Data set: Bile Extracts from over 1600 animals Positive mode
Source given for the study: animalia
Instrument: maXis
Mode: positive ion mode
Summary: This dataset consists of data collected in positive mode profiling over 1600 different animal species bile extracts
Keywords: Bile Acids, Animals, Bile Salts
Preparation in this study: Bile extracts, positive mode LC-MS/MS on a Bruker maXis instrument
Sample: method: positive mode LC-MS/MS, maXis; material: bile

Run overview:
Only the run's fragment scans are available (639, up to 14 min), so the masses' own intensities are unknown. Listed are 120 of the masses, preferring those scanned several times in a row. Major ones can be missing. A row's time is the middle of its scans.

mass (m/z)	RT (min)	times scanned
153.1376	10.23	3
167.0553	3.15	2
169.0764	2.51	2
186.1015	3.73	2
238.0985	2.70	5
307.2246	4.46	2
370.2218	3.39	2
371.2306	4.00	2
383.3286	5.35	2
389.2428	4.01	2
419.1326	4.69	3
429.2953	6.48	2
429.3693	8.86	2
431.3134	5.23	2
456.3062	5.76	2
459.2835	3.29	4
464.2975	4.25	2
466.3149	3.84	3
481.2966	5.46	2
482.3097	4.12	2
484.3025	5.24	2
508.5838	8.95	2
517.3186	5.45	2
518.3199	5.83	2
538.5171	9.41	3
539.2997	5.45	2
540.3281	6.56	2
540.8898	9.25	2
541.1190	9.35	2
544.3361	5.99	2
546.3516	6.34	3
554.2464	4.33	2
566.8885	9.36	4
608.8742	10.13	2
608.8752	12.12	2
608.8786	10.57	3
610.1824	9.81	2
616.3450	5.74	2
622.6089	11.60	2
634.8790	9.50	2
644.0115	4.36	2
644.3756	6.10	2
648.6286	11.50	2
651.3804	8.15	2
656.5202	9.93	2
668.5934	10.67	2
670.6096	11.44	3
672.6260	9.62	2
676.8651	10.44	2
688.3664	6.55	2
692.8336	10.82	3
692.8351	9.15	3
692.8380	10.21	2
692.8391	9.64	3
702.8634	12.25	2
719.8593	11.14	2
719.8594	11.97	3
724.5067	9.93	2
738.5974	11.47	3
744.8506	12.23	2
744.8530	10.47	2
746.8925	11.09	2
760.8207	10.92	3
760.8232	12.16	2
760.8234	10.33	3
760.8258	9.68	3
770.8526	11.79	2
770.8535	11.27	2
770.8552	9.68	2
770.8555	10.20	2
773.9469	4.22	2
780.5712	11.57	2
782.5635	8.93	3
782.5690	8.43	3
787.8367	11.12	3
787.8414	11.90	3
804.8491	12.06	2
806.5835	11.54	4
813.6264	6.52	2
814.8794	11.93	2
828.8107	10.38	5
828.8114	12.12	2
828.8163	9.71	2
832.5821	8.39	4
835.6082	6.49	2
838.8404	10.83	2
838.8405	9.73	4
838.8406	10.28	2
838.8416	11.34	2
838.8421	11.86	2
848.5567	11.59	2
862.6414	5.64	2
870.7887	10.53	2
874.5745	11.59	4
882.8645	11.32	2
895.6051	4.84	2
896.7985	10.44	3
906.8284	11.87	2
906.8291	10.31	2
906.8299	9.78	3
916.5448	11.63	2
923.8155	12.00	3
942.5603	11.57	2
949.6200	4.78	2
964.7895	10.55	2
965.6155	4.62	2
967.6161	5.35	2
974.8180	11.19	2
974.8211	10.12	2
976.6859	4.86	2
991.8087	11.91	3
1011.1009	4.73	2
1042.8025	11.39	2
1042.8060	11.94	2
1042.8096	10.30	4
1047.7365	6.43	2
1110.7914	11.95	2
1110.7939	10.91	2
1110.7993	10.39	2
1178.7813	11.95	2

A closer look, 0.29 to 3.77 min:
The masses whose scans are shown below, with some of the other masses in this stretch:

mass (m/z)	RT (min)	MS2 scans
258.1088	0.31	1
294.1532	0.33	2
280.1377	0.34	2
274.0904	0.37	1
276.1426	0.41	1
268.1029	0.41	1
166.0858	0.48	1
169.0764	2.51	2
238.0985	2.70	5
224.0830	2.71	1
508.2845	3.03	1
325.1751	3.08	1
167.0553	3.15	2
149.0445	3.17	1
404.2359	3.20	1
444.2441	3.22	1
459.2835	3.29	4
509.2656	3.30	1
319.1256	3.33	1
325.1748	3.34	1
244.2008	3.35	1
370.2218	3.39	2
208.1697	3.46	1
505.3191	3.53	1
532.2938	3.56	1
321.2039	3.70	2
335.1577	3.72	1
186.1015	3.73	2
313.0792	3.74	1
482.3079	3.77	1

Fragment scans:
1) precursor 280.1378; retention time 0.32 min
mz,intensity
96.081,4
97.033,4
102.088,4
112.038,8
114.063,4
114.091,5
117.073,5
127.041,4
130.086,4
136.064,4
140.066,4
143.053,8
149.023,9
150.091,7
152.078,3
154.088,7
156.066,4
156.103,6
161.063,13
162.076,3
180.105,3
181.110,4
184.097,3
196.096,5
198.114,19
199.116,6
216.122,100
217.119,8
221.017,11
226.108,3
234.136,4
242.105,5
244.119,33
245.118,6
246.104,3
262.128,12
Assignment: C11H22NO7+; most likely C11H21NO7 as [M+H]+. No structure assigned. Class: Carboxylic acids and derivatives.
Fragment ions:
  m/z 112.038 C5H6NO2+
  m/z 114.091 C6H12NO+
  m/z 130.086 C6H12NO2+
  m/z 149.023 C8H5O3+
  m/z 150.091 C9H12NO+
  m/z 196.096 C10H14NO3+
  m/z 198.114 C10H16NO3+
  m/z 216.122 C10H18NO4+ (CH2O2 + H2O lost)
  m/z 244.119 C11H18NO5+ (2 H2O lost)
  m/z 262.128 C11H20NO6+ (H2O lost)
Ranked candidates for C11H21NO7 [M+H]+:
  CC(C)C(NCC(=O)C(O)C(O)C(O)CO)C(=O)O, p=22%
  N-(1-Deoxy-1-fructosyl)valine, CC(C)C(NCC1(O)OC(CO)C(O)C1O)C(=O)O, p=20%
  N-(1-deoxy-fructopyranos-1-yl)-valine betaine, CC(C)C(NCC1(O)OCC(O)C(O)C1O)C(=O)O, p=19%
  CC(C)C(NC(C=O)C(O)C(O)C(O)CO)C(=O)O, p=8%
  something else, p=31%

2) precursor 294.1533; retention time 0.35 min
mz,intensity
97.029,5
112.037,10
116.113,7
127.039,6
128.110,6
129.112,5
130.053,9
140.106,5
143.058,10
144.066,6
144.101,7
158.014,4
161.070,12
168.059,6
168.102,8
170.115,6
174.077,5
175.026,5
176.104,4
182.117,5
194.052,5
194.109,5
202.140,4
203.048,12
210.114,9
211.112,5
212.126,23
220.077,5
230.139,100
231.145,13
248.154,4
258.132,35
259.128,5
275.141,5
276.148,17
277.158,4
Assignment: C12H24NO7+; most likely C12H23NO7 as [M+H]+. No structure assigned. Class: Carboxylic acids and derivatives.
Fragment ions:
  m/z 97.029 C5H5O2+
  m/z 127.039 C6H7O3+
  m/z 140.106 C8H14NO+
  m/z 144.066 C6H10NO3+
  m/z 144.101 C7H14NO2+
  m/z 168.102 C9H14NO2+
  m/z 174.077 C7H12NO4+
  m/z 182.117 C10H16NO2+
  m/z 210.114 C11H16NO3+
  m/z 212.126 C11H18NO3+
  m/z 230.139 C11H20NO4+ (CH2O2 + H2O lost)
  m/z 258.132 C12H20NO5+ (2 H2O lost)

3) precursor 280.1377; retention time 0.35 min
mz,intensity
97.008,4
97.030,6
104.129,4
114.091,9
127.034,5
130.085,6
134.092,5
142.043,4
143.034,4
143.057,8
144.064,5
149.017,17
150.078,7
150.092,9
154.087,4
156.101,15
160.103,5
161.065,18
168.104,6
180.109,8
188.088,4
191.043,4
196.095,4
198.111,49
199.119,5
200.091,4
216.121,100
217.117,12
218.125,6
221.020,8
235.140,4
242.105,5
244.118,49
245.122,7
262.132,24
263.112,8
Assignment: C11H22NO7+; most likely C11H21NO7 as [M+H]+. No structure assigned. Class: Carboxylic acids and derivatives.
Fragment ions:
  m/z 97.030 C5H5O2+
  m/z 114.091 C6H12NO+
  m/z 130.085 C6H12NO2+
  m/z 143.034 C6H7O4+
  m/z 144.064 C6H10NO3+
  m/z 150.092 C9H12NO+
  m/z 154.087 C8H12NO2+
  m/z 156.101 C8H14NO2+
  m/z 198.111 C10H16NO3+
  m/z 200.091 C9H14NO4+
  m/z 216.121 C10H18NO4+ (CH2O2 + H2O lost)
  m/z 244.118 C11H18NO5+ (2 H2O lost)
  m/z 263.112 C11H19O7+ (NH3 lost)
Ranked candidates for C11H21NO7 [M+H]+:
  CC(C)C(NCC(=O)C(O)C(O)C(O)CO)C(=O)O, p=22%
  N-(1-Deoxy-1-fructosyl)valine, CC(C)C(NCC1(O)OC(CO)C(O)C1O)C(=O)O, p=20%
  N-(1-deoxy-fructopyranos-1-yl)-valine betaine, CC(C)C(NCC1(O)OCC(O)C(O)C1O)C(=O)O, p=19%
  CC(C)C(NC(C=O)C(O)C(O)C(O)CO)C(=O)O, p=8%
  something else, p=31%

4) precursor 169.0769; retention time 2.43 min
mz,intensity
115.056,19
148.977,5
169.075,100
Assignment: The ion is C11H9N2+. A better scan would help confirm this.

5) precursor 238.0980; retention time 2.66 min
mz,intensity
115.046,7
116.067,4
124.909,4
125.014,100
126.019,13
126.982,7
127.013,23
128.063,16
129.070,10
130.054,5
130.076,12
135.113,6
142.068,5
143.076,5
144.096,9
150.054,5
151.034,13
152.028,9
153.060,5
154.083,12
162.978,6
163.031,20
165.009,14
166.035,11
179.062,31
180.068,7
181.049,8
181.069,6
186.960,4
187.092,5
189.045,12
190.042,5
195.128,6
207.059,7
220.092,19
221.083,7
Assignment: The ion is C13H17ClNO+. Class: Benzene and substituted derivatives.
Fragment ions:
  m/z 125.014 C7H6Cl+
  m/z 129.070 C10H9+
  m/z 163.031 C10H8Cl+ (C3H9NO lost)
  m/z 165.009 C9H6ClO+ (C4H11N lost)
  m/z 179.062 C11H12Cl+ (C2H5NO lost)
  m/z 189.045 C12H10Cl+
  m/z 190.042 C11H9ClN+

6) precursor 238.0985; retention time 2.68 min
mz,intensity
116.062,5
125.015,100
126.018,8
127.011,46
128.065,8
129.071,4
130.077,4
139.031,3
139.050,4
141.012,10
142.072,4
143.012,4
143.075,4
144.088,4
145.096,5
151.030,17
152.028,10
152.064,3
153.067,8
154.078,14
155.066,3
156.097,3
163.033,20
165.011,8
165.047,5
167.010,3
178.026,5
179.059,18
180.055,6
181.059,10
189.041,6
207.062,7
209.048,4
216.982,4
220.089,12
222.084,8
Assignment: [M+H]+ of C13H16ClNO; best candidate, uncertain: Ketamine, CNC1(c2ccccc2Cl)CCCCC1=O. Class: Benzene and substituted derivatives. A better scan would help confirm this.
Fragment ions:
  m/z 125.015 C7H6Cl+
  m/z 151.030 C9H8Cl+ (C4H9NO lost)
  m/z 165.011 C9H6ClO+ (C4H11N lost)
  m/z 165.047 C10H10Cl+ (C3H7NO lost)
  m/z 220.089 C13H15ClN+ (H2O lost)
Ranked candidates for C13H16ClNO [M+H]+:
  Ketamine, CNC1(c2ccccc2Cl)CCCCC1=O, p=54%
  2-(3-chlorophenyl)-2-(methylamino)cyclohexan-1-one, CNC1(c2cccc(Cl)c2)CCCCC1=O, p=3%
  something else, p=43%

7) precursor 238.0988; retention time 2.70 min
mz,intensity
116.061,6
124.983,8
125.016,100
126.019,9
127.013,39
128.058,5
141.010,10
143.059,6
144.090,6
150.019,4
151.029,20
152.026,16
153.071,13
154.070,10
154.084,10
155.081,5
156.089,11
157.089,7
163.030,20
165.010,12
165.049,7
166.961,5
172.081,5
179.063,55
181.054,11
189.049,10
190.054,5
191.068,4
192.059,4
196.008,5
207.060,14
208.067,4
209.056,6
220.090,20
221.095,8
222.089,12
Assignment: [M+H]+ of C13H16ClNO; best candidate, uncertain: Ketamine, CNC1(c2ccccc2Cl)CCCCC1=O. Class: Benzene and substituted derivatives. A better scan would help confirm this.
Fragment ions:
  m/z 125.016 C7H6Cl+
  m/z 141.010 C7H6ClO+ (C6H11N lost)
  m/z 151.029 C9H8Cl+ (C4H9NO lost)
  m/z 152.026 C8H7ClN+ (C5H10O lost)
  m/z 163.030 C10H8Cl+ (C3H9NO lost)
  m/z 165.010 C9H6ClO+ (C4H11N lost)
  m/z 220.090 C13H15ClN+ (H2O lost)
Ranked candidates for C13H16ClNO [M+H]+:
  Ketamine, CNC1(c2ccccc2Cl)CCCCC1=O, p=61%
  1-(2-chlorophenyl)-2-methyliminocyclohexan-1-ol, CN=C1CCCCC1(O)c1ccccc1Cl, p=15%
  2-(2-chlorophenyl)-3-(methylamino)cyclohexan-1-one, CNC1CCCC(=O)C1c1ccccc1Cl, p=4%
  something else, p=20%

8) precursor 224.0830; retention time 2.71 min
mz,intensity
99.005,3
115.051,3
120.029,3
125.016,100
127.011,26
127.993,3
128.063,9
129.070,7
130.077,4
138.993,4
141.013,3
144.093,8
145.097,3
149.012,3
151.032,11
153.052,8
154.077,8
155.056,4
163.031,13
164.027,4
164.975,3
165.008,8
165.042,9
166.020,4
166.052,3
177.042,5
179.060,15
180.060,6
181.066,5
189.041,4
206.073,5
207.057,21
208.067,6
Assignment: The ion is C12H15ClNO+. Class: Benzene and substituted derivatives.
Fragment ions:
  m/z 125.016 C7H6Cl+ (C5H9NO lost)
  m/z 129.070 C10H9+ (C2H6ClNO lost)
  m/z 151.032 C9H8Cl+ (C3H7NO lost)
  m/z 163.031 C10H8Cl+ (C2H7NO lost)
  m/z 179.060 C11H12Cl+ (CH3NO lost)
  m/z 206.073 C12H13ClN+ (H2O lost)
  m/z 207.057 C12H12ClO+ (NH3 lost)

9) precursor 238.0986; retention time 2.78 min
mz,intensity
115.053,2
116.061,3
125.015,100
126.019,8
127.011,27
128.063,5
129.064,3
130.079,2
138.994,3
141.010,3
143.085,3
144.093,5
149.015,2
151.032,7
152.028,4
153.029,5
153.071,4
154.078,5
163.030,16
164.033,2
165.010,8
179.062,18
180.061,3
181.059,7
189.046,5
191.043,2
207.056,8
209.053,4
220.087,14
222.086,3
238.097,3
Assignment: [M+H]+ of C13H16ClNO, probably Ketamine, CNC1(c2ccccc2Cl)CCCCC1=O. Class: Benzene and substituted derivatives.
Fragment ions:
  m/z 125.015 C7H6Cl+ chlorobenzyl
  m/z 163.030 C10H8Cl+ (C3H9NO lost)
  m/z 165.010 C9H6ClO+ (C4H11N lost)
  m/z 179.062 C11H12Cl+ (C2H5NO lost)
  m/z 189.046 C12H10Cl+
  m/z 207.056 C12H12ClO+ (CH5N lost)
  m/z 220.087 C13H15ClN+ (H2O lost)
  m/z 238.097 precursor
Ranked candidates for C13H16ClNO [M+H]+:
  Ketamine, CNC1(c2ccccc2Cl)CCCCC1=O, p=85%
  1-(2-chlorophenyl)-2-methyliminocyclohexan-1-ol, CN=C1CCCCC1(O)c1ccccc1Cl, p=5%
  something else, p=10%

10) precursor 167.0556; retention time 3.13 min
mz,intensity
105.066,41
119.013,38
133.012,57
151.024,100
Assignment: Tentative composition C5H11O6+. A better scan would help confirm this.
Fragment ions:
  m/z 133.012 C4H5O5+
  m/z 151.024 C4H7O6+ (CH4 lost)
Ranked candidates for C5H10O6 [M+H]+:
  Xylonic acid, O=C(O)C(O)C(O)C(O)CO, p=22%
  Xylan,Birch, OC1OC(O)C(O)C(O)C1O, p=3%
  something else, p=75%

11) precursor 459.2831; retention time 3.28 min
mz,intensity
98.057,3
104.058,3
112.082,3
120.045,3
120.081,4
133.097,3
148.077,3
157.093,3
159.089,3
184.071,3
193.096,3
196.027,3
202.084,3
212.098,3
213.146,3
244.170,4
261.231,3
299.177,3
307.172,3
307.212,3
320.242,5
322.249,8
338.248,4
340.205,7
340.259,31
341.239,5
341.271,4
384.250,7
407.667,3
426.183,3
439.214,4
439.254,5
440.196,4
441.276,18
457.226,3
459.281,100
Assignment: Losses from the precursor: C2H5NO2 to 384.250. Low-mass fragments fit 120.081 C8H10N+.

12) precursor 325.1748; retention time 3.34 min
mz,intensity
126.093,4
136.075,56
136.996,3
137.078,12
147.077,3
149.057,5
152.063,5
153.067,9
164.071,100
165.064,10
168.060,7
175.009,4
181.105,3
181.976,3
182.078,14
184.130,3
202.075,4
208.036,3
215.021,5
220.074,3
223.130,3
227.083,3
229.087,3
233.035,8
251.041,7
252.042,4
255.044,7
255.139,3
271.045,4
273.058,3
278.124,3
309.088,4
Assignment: Tentative composition C16H25N2O5+. This spectrum alone may not be enough to confirm it.
Fragment ions:
  m/z 136.075 C8H10NO+
  m/z 164.071 C9H10NO2+

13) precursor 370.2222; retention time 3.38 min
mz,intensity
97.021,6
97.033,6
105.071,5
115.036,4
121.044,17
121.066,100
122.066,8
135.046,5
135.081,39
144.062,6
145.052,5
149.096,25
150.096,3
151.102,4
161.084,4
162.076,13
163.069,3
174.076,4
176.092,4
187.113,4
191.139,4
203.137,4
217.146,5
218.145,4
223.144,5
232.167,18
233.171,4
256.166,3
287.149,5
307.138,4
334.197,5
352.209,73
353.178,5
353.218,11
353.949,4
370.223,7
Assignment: C19H32NO6+; most likely C19H31NO6 as [M+H]+. No structure assigned.
Fragment ions:
  m/z 121.066 C8H9O+
  m/z 135.081 C9H11O+
  m/z 149.096 C10H13O+
  m/z 162.076 C6H12NO4+
  m/z 174.076 C7H12NO4+
  m/z 232.167 C15H22NO+
  m/z 287.149 C14H23O6+ (C5H9N lost)
  m/z 352.209 C19H30NO5+ (H2O lost)
  m/z 370.223 precursor

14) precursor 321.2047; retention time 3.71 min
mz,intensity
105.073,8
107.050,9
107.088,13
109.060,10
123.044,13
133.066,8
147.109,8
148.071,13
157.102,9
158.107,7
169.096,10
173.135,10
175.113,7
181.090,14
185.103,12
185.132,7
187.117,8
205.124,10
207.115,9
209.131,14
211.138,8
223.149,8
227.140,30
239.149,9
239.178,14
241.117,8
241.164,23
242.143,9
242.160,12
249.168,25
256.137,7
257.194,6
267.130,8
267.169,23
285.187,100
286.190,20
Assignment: C19H29O4+; most likely C19H28O4 as [M+H]+. No structure assigned.

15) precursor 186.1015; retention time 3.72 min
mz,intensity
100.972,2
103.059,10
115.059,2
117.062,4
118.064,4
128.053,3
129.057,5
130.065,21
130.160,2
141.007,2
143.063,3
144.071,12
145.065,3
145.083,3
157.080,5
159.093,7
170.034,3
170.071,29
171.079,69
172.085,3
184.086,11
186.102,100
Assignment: Tentative composition C11H12N3+. Another ion of the same compound would help confirm this.
Fragment ions:
  m/z 118.064 C8H8N+ (C3H4N2 lost)
  m/z 130.065 C9H8N+ (C2H4N2 lost)
  m/z 170.071 C10H8N3+ (CH4 lost)
  m/z 186.102 precursor

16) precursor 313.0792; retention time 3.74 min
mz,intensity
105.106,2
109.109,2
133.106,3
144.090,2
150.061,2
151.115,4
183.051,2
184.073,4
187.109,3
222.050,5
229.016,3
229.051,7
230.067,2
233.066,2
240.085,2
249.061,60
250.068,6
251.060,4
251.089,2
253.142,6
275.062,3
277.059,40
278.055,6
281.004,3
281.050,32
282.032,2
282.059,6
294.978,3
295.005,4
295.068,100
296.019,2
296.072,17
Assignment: Tentative composition C14H12F3N2O3+.
Fragment ions:
  m/z 249.061 C13H8F3N2+ (CH2O2 + H2O lost)
  m/z 277.059 C14H8F3N2O+ (2 H2O lost)
  m/z 281.050 C13H8F3N2O2+ (CH4O lost)
  m/z 295.068 C14H10F3N2O2+ (H2O lost)
Ranked candidates for C14H11F3N2O3 [M+H]+:
  5-Hydroxyflunixin, Cc1c(Nc2ncc(O)cc2C(=O)O)cccc1C(F)(F)F, p=15%
  O=C(O)c1cccnc1Nc1cccc(C(F)(F)F)c1CO (in silico), p=10%
  something else, p=75%

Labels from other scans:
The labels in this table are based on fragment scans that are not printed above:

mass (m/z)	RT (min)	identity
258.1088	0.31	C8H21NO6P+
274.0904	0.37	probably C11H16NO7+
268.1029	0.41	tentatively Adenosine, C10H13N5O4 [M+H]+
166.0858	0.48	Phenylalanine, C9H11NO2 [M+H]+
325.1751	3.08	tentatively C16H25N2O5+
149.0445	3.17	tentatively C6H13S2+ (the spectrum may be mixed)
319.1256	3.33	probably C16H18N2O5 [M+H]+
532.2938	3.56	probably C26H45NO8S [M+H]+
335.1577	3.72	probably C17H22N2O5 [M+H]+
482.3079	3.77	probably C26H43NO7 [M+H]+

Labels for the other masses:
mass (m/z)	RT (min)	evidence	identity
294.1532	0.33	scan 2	probably C12H23NO7 [M+H]+
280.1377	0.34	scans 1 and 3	probably C11H21NO7 [M+H]+
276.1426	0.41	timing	probably [M+H-H2O]+ of the molecule that gives 294.1532 (C12H23NO7)
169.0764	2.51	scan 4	probably C11H9N2+
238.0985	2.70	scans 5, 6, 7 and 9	likely Ketamine, C13H16ClNO [M+H]+
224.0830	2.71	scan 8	C12H15ClNO+
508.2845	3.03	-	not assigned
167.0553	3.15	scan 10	tentatively C5H11O6+
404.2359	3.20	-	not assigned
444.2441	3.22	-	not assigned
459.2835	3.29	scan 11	not assigned
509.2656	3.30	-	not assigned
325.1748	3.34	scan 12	tentatively C16H25N2O5+
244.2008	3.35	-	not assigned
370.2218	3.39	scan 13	probably C19H31NO6 [M+H]+
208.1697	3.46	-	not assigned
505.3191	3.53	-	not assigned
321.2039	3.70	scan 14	probably C19H28O4 [M+H]+
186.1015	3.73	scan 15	tentatively C11H12N3+
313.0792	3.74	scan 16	tentatively C14H12F3N2O3+

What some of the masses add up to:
- At 0.33 min, 2 masses probably come from one molecule, C12H23NO7: 294.1532 [M+H]+ and 276.1426 [M+H-H2O]+.